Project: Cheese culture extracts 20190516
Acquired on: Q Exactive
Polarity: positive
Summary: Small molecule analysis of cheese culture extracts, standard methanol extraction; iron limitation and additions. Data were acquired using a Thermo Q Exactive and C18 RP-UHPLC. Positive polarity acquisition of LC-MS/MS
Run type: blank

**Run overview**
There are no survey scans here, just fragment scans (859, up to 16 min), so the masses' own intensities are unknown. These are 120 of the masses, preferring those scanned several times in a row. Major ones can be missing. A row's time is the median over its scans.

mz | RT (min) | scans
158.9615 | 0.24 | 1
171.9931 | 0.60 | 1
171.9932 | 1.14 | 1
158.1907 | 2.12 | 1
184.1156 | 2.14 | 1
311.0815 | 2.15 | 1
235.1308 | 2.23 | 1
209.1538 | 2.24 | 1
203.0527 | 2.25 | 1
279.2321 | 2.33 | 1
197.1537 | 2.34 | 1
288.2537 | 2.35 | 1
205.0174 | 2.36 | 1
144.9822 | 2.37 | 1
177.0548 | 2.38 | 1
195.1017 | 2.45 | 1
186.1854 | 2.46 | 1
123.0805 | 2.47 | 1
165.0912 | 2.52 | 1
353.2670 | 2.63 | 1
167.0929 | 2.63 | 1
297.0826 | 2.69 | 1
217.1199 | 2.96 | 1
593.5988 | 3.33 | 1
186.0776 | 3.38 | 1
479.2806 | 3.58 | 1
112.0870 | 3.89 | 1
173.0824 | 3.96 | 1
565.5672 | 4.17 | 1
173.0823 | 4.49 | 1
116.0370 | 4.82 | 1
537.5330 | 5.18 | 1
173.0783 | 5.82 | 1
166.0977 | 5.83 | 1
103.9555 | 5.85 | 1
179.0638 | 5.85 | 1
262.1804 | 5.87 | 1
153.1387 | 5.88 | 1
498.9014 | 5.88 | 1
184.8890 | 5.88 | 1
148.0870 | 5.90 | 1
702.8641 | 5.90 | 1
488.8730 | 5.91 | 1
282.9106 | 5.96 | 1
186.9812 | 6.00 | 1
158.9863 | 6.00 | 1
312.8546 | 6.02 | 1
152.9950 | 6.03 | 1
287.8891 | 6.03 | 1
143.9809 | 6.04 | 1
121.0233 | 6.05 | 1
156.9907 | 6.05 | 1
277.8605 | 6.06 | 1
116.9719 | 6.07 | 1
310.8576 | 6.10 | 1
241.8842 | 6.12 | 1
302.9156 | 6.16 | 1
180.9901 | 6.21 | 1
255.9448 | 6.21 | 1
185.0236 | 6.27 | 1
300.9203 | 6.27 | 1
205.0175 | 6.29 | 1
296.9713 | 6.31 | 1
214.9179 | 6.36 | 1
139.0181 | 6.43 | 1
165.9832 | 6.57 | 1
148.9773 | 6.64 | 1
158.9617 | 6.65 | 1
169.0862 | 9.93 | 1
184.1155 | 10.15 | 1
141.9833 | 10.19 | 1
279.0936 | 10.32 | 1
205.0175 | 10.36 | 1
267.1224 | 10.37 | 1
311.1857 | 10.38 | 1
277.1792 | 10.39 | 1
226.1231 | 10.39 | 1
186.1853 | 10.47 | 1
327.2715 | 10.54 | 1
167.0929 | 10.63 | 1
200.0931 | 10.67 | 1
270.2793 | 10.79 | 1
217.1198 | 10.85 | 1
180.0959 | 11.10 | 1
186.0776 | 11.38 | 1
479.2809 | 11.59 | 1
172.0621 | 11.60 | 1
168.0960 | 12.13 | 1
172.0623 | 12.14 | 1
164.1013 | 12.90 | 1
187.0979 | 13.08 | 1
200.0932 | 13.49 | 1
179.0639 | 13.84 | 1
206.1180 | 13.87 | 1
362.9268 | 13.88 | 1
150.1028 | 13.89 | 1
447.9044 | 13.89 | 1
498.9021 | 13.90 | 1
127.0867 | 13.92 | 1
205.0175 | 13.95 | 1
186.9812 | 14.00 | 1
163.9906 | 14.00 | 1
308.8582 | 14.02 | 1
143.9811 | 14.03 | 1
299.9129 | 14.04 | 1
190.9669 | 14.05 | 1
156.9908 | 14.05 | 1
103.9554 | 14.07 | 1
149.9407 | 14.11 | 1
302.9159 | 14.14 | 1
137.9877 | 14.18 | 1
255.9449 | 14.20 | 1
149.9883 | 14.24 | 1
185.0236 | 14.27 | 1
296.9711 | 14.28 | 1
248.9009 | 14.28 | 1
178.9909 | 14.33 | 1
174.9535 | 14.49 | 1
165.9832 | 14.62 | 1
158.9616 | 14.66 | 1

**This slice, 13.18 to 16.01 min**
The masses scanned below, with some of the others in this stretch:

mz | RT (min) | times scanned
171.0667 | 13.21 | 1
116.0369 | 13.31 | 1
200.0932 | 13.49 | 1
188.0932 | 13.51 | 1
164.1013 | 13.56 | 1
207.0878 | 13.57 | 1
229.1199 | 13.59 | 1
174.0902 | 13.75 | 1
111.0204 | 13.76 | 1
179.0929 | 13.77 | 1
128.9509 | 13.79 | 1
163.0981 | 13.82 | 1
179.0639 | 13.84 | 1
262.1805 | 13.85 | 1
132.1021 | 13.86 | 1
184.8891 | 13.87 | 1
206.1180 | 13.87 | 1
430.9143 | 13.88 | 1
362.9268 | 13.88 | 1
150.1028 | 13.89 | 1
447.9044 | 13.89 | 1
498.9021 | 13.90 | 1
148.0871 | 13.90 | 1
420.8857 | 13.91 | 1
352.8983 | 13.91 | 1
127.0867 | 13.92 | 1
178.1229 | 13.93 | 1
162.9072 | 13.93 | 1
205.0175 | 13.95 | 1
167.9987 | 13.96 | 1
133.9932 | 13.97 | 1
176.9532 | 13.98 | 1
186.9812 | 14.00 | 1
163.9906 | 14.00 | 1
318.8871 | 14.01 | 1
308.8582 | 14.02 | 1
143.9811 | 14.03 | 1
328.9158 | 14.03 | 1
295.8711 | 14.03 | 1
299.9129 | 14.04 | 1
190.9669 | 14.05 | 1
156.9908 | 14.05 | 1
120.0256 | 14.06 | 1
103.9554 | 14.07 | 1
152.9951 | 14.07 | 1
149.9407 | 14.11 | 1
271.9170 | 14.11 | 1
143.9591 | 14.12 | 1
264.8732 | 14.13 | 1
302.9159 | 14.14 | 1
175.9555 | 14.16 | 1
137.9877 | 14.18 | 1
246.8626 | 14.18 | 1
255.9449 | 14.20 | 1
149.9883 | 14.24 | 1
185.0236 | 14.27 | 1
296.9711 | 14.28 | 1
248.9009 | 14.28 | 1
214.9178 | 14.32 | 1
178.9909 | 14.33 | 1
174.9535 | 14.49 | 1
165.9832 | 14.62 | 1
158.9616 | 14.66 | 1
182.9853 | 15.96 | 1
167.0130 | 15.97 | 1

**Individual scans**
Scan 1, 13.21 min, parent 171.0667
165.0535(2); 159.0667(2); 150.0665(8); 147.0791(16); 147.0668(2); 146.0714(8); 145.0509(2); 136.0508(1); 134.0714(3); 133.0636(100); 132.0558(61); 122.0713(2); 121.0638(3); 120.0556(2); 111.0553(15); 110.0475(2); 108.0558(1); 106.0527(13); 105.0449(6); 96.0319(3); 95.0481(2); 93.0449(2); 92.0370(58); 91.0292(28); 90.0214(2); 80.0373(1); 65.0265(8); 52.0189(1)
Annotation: Tentative composition C9H7N4+. This ion alone may not settle the call. Estimated probability 0.88.
Peak formulas, by exact mass:
  91.0292: C5H3N2+
  92.0370: C5H4N2+•
  105.0449: C6H5N2+
  132.0558: C7H6N3+

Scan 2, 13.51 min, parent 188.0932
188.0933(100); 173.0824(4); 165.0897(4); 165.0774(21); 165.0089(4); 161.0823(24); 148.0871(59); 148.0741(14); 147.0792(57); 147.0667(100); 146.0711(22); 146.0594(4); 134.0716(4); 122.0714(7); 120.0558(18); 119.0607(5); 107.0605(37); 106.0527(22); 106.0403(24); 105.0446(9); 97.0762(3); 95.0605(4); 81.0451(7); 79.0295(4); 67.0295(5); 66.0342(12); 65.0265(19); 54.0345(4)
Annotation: Tentative composition C9H10N5+. Estimated probability 0.63.
Peak formulas, by exact mass:
  54.0345: C3H4N+
  65.0265: C4H3N+•
  66.0342: C4H4N+
  79.0295: C4H3N2+
  81.0451: C4H5N2+
  105.0446: C6H5N2+
  106.0403: C5H4N3+
  106.0527: C6H6N2+•
  107.0605: C6H7N2+
  119.0607: C7H7N2+
  120.0558: C6H6N3+
  122.0714: C6H8N3+
  134.0716: C7H8N3+
  146.0711: C8H8N3+
  147.0667: C7H7N4+
  147.0792: C8H9N3+•
  148.0741: C7H8N4+•
  148.0871: C8H10N3+
  161.0823: C8H9N4+
  188.0933: C9H10N5+ precursor

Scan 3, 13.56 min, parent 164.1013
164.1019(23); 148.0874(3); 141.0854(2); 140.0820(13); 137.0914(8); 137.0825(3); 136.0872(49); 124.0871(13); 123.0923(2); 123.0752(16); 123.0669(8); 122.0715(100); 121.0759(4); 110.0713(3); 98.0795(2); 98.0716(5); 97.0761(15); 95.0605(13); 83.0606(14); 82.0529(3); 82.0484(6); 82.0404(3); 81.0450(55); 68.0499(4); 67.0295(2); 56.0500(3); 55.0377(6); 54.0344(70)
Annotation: C8H11N4+; most likely C8H10N4 as [M+H]+. No structure assigned. What was isolated is the M+1 isotope of that ion. Estimated probability 0.80.

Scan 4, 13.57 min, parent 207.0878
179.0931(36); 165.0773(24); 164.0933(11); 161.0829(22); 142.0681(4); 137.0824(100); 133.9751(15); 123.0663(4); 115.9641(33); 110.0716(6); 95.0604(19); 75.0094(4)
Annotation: Composition C9H11N4O2+; not identified further. This scan alone may not settle the call. Estimated probability 0.97.
Peak formulas, by exact mass:
  95.0604: C5H7N2+
  110.0716: C5H8N3+
  137.0824: C6H9N4+
  161.0829: C8H9N4+
  165.0773: C7H9N4O+
  179.0931: C8H11N4O+

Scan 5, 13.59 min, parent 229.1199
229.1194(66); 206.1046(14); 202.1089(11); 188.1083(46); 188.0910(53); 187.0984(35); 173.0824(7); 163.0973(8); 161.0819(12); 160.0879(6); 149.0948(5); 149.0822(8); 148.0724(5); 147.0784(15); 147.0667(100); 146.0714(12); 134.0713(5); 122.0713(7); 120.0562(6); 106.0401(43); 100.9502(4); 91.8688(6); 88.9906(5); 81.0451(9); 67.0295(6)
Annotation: Tentative composition C11H13N6+. Estimated probability 0.57.
Peak formulas, by exact mass:
  67.0295: C3H3N2+
  81.0451: C4H5N2+
  106.0401: C5H4N3+
  120.0562: C6H6N3+
  122.0713: C6H8N3+
  134.0713: C7H8N3+
  146.0714: C8H8N3+
  147.0667: C7H7N4+
  147.0784: C8H9N3+•
  149.0822: C7H9N4+
  160.0879: C9H10N3+
  161.0819: C8H9N4+
  163.0973: C8H11N4+
  173.0824: C9H9N4+
  187.0984: C10H11N4+
  202.1089: C10H12N5+
  229.1194: C11H13N6+ precursor

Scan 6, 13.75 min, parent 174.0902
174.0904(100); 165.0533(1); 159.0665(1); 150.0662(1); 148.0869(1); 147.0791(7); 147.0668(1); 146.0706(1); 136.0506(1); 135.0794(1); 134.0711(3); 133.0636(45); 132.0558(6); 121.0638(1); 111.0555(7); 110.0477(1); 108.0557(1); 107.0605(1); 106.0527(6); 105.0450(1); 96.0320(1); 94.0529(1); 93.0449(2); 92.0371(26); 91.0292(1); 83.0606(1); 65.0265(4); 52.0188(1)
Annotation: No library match. Formula: undetermined. Losses from the precursor: HCN to 147.0791. Fragments with one fitting formula: 134.0711 C7H8N3+, 132.0558 C7H6N3+.

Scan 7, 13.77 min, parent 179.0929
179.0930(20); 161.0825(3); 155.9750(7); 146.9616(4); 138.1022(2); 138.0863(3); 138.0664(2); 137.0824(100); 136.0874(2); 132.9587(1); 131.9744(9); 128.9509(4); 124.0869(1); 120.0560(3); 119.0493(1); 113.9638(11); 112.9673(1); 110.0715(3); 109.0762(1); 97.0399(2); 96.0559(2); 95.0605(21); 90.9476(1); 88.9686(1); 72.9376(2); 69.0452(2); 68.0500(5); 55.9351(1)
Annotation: Tentative composition C8H11N4O+. Estimated probability 0.78.
Peak formulas, by exact mass:
  68.0500: C4H6N+
  95.0605: C5H7N2+
  137.0824: C6H9N4+
  179.0930: C8H11N4O+ precursor

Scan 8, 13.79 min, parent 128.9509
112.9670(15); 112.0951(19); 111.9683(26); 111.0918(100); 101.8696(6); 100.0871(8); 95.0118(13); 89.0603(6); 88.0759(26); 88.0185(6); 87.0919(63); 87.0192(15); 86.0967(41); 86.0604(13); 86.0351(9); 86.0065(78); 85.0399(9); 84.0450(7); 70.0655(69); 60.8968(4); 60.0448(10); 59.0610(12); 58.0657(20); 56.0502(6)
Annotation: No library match. Formula: undetermined.

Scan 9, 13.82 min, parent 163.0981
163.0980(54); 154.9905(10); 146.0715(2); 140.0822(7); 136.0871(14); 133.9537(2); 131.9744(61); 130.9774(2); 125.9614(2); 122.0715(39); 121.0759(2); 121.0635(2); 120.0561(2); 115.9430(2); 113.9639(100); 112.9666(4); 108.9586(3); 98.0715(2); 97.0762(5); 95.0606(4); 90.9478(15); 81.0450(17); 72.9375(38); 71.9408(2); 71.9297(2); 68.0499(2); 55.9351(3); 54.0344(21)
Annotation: Composition C8H11N4+; not identified further. Much of the strong signal is not assigned to this ion.

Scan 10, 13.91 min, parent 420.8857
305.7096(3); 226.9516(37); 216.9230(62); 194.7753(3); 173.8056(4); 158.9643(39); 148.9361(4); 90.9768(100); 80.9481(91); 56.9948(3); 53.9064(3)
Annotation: Likely inorganic or metal-containing ion. Estimated probability 0.80.

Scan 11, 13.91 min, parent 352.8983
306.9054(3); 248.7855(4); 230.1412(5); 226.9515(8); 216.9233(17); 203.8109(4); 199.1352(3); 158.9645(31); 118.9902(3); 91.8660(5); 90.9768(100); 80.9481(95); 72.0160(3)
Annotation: Likely inorganic or metal-containing ion. Estimated probability 0.80.

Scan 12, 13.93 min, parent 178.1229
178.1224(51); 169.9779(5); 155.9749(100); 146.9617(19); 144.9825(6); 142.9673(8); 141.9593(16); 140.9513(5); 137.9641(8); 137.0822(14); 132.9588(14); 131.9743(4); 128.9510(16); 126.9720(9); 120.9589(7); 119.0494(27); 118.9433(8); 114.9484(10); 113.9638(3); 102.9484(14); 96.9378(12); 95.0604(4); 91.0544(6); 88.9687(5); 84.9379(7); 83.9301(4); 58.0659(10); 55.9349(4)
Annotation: Composition C11H16NO+; not identified further. This scan alone may not settle the call. Much of the strong signal is not assigned to this ion.

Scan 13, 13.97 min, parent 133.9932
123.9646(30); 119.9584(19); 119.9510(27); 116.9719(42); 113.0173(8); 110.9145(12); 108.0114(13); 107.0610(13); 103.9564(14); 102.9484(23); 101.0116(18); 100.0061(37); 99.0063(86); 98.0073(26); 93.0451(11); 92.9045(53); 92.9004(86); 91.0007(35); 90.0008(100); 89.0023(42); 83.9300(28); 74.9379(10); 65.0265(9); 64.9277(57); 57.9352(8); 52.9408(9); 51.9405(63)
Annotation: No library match. Formula: undetermined. Losses from the precursor: H2S to 100.0061.

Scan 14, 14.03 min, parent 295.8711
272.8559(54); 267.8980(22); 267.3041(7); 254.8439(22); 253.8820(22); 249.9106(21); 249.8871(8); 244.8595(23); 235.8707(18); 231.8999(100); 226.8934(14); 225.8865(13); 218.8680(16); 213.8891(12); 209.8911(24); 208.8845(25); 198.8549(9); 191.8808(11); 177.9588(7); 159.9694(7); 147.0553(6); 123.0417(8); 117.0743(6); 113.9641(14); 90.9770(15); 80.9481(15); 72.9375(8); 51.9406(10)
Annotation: Likely inorganic or metal-containing ion. Estimated probability 0.80.

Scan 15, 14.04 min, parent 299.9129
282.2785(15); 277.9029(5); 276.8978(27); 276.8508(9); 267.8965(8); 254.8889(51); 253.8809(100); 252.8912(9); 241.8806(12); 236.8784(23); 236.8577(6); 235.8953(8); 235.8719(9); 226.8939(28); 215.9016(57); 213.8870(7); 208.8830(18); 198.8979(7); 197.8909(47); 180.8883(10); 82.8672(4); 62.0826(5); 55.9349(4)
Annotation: Likely inorganic or metal-containing ion. Estimated probability 0.80.

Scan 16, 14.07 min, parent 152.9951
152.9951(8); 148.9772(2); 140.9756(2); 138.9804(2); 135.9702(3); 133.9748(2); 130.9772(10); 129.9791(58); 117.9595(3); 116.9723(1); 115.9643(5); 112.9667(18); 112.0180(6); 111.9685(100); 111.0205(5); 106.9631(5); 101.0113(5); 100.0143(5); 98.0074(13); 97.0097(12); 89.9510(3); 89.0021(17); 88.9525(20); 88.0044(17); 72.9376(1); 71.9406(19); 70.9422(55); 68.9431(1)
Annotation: Likely inorganic or metal-containing ion. Estimated probability 0.80.

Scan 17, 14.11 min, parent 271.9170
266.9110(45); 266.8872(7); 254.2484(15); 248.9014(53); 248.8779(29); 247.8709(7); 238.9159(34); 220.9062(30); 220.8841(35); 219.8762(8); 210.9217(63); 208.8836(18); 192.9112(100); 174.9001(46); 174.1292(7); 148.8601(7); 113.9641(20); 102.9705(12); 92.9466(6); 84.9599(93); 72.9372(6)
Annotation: Likely inorganic or metal-containing ion. Estimated probability 0.80.

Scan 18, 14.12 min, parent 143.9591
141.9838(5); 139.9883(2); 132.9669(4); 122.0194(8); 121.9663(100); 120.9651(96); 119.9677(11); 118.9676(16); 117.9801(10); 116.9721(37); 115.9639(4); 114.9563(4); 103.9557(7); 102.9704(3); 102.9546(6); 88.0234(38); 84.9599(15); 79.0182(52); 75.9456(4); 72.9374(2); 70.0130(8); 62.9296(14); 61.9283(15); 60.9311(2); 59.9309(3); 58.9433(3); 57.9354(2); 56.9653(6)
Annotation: Likely inorganic or metal-containing ion. Estimated probability 0.80.

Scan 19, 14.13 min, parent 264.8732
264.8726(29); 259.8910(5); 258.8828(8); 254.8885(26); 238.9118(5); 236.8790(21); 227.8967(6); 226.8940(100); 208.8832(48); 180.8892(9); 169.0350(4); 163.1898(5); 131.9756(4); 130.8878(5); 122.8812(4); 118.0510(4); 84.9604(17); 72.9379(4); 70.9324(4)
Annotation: Likely inorganic or metal-containing ion. Estimated probability 0.80.

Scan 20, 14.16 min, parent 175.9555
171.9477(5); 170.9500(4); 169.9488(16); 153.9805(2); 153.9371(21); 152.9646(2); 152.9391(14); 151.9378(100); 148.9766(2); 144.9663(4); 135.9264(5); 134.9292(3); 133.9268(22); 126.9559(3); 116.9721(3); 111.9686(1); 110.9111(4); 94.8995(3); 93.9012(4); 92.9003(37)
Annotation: Likely inorganic or metal-containing ion. Estimated probability 0.80.

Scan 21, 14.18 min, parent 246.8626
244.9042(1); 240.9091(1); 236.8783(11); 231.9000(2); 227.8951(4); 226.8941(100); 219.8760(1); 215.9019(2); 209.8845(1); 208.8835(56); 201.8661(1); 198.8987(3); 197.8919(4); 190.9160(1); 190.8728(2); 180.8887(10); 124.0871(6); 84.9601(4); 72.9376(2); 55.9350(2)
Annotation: Likely inorganic or metal-containing ion. Estimated probability 0.80.

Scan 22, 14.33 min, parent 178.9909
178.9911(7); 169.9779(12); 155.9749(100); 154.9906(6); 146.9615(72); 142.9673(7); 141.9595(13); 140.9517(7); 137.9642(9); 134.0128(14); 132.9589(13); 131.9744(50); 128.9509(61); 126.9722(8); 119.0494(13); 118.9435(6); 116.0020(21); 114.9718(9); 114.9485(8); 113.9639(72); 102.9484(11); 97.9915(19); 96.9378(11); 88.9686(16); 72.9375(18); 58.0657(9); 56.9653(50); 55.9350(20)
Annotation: Likely inorganic or metal-containing ion. Estimated probability 0.80.

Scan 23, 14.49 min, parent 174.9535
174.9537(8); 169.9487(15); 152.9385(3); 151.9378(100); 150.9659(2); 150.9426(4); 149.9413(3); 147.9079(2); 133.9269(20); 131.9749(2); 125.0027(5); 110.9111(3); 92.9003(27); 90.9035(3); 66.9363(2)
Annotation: Likely inorganic or metal-containing ion. Estimated probability 0.80.

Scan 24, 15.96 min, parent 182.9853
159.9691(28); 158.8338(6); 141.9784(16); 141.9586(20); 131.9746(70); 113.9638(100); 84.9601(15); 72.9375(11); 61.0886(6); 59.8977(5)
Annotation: Likely inorganic or metal-containing ion. Estimated probability 0.80.

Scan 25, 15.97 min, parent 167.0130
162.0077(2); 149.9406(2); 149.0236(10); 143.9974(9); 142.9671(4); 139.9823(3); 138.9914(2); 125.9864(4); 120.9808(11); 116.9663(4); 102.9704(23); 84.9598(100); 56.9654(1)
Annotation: Likely inorganic or metal-containing ion. Estimated probability 0.80.

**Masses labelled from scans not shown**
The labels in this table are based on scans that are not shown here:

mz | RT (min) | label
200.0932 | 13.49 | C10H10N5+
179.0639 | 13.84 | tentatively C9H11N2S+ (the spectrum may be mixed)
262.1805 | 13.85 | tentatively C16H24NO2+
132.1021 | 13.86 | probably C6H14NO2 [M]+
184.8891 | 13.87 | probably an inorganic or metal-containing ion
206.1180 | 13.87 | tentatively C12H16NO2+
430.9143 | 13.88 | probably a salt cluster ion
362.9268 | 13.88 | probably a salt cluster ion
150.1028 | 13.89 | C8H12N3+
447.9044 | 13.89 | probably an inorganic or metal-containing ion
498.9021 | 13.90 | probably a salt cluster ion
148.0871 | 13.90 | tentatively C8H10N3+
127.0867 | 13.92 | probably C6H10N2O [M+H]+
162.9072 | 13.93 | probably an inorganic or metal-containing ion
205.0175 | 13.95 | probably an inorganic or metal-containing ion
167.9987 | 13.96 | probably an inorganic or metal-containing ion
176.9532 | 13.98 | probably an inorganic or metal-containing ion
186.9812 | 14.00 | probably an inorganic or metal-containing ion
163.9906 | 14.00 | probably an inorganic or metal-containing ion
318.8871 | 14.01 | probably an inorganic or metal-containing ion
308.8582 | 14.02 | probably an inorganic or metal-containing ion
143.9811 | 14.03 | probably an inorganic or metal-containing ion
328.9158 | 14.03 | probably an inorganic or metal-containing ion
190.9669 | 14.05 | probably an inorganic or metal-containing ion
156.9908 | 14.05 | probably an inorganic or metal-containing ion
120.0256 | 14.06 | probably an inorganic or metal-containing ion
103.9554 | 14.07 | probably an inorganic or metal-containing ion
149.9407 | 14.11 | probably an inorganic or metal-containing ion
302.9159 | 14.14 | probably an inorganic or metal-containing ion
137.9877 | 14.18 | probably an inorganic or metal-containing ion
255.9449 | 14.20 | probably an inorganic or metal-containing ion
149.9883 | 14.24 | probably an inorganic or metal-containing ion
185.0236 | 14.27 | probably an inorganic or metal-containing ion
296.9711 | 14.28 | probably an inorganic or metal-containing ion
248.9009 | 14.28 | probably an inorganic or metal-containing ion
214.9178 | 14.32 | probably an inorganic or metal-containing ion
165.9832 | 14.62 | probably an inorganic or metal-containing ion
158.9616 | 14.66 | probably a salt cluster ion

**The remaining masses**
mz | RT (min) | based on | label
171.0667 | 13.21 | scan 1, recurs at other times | tentatively C9H7N4+ (perhaps background, or a peak's tail)
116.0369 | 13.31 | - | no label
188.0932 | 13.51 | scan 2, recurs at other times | tentatively C9H10N5+ (perhaps background, or a peak's tail)
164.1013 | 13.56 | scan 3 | perhaps an isotope peak of C8H11N4+
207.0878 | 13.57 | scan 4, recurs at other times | probably C9H11N4O2+ (perhaps background, or a peak's tail)
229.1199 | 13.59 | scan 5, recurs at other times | tentatively C11H13N6+ (perhaps background, or a peak's tail)
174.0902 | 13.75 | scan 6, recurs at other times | no label (perhaps background, or a peak's tail)
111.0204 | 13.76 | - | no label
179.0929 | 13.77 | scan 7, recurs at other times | tentatively C8H11N4O+ (perhaps background, or a peak's tail)
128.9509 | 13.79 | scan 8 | no label
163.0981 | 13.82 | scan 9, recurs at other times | probably C8H11N4+ (the spectrum may be mixed) (perhaps background, or a peak's tail)
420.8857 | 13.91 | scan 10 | probably an inorganic or metal-containing ion
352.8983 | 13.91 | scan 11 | probably an inorganic or metal-containing ion
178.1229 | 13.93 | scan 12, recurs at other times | probably C11H16NO+ (the spectrum may be mixed) (perhaps background, or a peak's tail)
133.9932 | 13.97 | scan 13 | no label
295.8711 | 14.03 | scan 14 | probably an inorganic or metal-containing ion
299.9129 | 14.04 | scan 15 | probably an inorganic or metal-containing ion
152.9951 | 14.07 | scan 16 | probably an inorganic or metal-containing ion
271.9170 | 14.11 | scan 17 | probably an inorganic or metal-containing ion
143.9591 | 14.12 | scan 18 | probably an inorganic or metal-containing ion
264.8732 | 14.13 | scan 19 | probably an inorganic or metal-containing ion
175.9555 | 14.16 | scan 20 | probably an inorganic or metal-containing ion
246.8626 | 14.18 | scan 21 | probably an inorganic or metal-containing ion
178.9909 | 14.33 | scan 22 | probably an inorganic or metal-containing ion
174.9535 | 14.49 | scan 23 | probably an inorganic or metal-containing ion
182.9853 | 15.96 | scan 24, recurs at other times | probably an inorganic or metal-containing ion (perhaps background, or a peak's tail)
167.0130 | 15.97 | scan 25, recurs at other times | probably an inorganic or metal-containing ion (perhaps background, or a peak's tail)